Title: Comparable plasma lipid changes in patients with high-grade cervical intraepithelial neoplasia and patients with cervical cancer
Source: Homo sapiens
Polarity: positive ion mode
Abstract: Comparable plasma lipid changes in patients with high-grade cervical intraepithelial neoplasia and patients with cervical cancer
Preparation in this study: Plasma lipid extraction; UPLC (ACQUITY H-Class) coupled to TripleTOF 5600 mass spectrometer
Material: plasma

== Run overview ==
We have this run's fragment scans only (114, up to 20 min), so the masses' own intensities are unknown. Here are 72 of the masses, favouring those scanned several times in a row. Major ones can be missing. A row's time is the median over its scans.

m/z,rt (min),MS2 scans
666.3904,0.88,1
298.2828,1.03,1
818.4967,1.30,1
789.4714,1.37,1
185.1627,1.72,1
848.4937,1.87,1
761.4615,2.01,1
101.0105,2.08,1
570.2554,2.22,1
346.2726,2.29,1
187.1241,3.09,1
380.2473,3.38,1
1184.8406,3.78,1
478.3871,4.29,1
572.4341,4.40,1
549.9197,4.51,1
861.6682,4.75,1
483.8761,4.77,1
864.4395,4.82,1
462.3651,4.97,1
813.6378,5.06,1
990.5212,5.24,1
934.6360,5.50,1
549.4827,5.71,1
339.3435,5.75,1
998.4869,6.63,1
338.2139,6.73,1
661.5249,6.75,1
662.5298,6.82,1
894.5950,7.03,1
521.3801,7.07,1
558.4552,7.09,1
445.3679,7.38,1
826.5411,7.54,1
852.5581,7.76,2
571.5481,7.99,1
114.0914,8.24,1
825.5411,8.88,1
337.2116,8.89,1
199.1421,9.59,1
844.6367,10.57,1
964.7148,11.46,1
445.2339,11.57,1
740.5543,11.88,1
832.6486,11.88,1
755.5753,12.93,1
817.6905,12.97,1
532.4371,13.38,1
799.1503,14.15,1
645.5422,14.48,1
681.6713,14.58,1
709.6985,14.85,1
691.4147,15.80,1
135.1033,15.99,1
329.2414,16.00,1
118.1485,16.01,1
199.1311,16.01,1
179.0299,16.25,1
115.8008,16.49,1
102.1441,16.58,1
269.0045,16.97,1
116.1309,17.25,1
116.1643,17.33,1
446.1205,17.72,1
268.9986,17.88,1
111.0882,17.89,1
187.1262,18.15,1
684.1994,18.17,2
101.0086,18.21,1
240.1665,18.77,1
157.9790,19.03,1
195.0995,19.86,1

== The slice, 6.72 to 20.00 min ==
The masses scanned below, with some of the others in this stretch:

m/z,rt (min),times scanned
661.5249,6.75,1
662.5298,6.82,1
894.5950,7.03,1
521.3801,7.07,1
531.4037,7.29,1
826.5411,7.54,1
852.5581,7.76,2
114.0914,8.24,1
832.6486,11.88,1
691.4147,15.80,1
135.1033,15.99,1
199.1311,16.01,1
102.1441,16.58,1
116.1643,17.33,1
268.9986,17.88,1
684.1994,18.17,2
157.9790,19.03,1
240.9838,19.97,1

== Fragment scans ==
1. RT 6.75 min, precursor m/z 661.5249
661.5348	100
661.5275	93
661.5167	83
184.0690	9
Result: Tentative composition C36H74N2O6P+. This scan alone may not settle the call.

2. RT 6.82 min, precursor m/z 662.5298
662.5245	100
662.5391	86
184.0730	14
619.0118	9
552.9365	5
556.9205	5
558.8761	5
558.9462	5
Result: Tentative composition C36H74N2O6P+. What was isolated is the M+1 isotope of that ion.

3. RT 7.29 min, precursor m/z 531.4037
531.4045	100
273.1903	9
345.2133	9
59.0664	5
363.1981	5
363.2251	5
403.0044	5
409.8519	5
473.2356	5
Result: Tentative composition C30H59O5S+. This scan alone may not settle the call.

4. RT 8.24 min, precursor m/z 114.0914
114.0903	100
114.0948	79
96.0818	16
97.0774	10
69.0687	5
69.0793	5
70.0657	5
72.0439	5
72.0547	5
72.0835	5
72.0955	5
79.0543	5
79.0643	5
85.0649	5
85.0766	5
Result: C6H12NO+; most likely C6H11NO as [M+H]+. No structure assigned.

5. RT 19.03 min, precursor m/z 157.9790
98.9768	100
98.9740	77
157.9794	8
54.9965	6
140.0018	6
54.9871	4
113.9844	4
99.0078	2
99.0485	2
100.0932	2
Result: Likely inorganic or metal-containing ion.

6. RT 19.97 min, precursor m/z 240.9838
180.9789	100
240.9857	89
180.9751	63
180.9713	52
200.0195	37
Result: Likely inorganic or metal-containing ion.

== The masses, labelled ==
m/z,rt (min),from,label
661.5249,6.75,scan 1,tentatively C36H74N2O6P+
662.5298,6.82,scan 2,perhaps an isotope peak of C36H74N2O6P+
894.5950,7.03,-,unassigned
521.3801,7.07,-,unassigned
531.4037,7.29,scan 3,tentatively C30H59O5S+
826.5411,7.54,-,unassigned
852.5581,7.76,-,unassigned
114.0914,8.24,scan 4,probably C6H11NO [M+H]+
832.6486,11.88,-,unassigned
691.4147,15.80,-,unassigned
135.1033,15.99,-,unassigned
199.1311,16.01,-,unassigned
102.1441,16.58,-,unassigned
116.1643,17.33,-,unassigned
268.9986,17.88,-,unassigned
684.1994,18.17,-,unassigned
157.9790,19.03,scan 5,probably an inorganic or metal-containing ion
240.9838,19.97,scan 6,probably an inorganic or metal-containing ion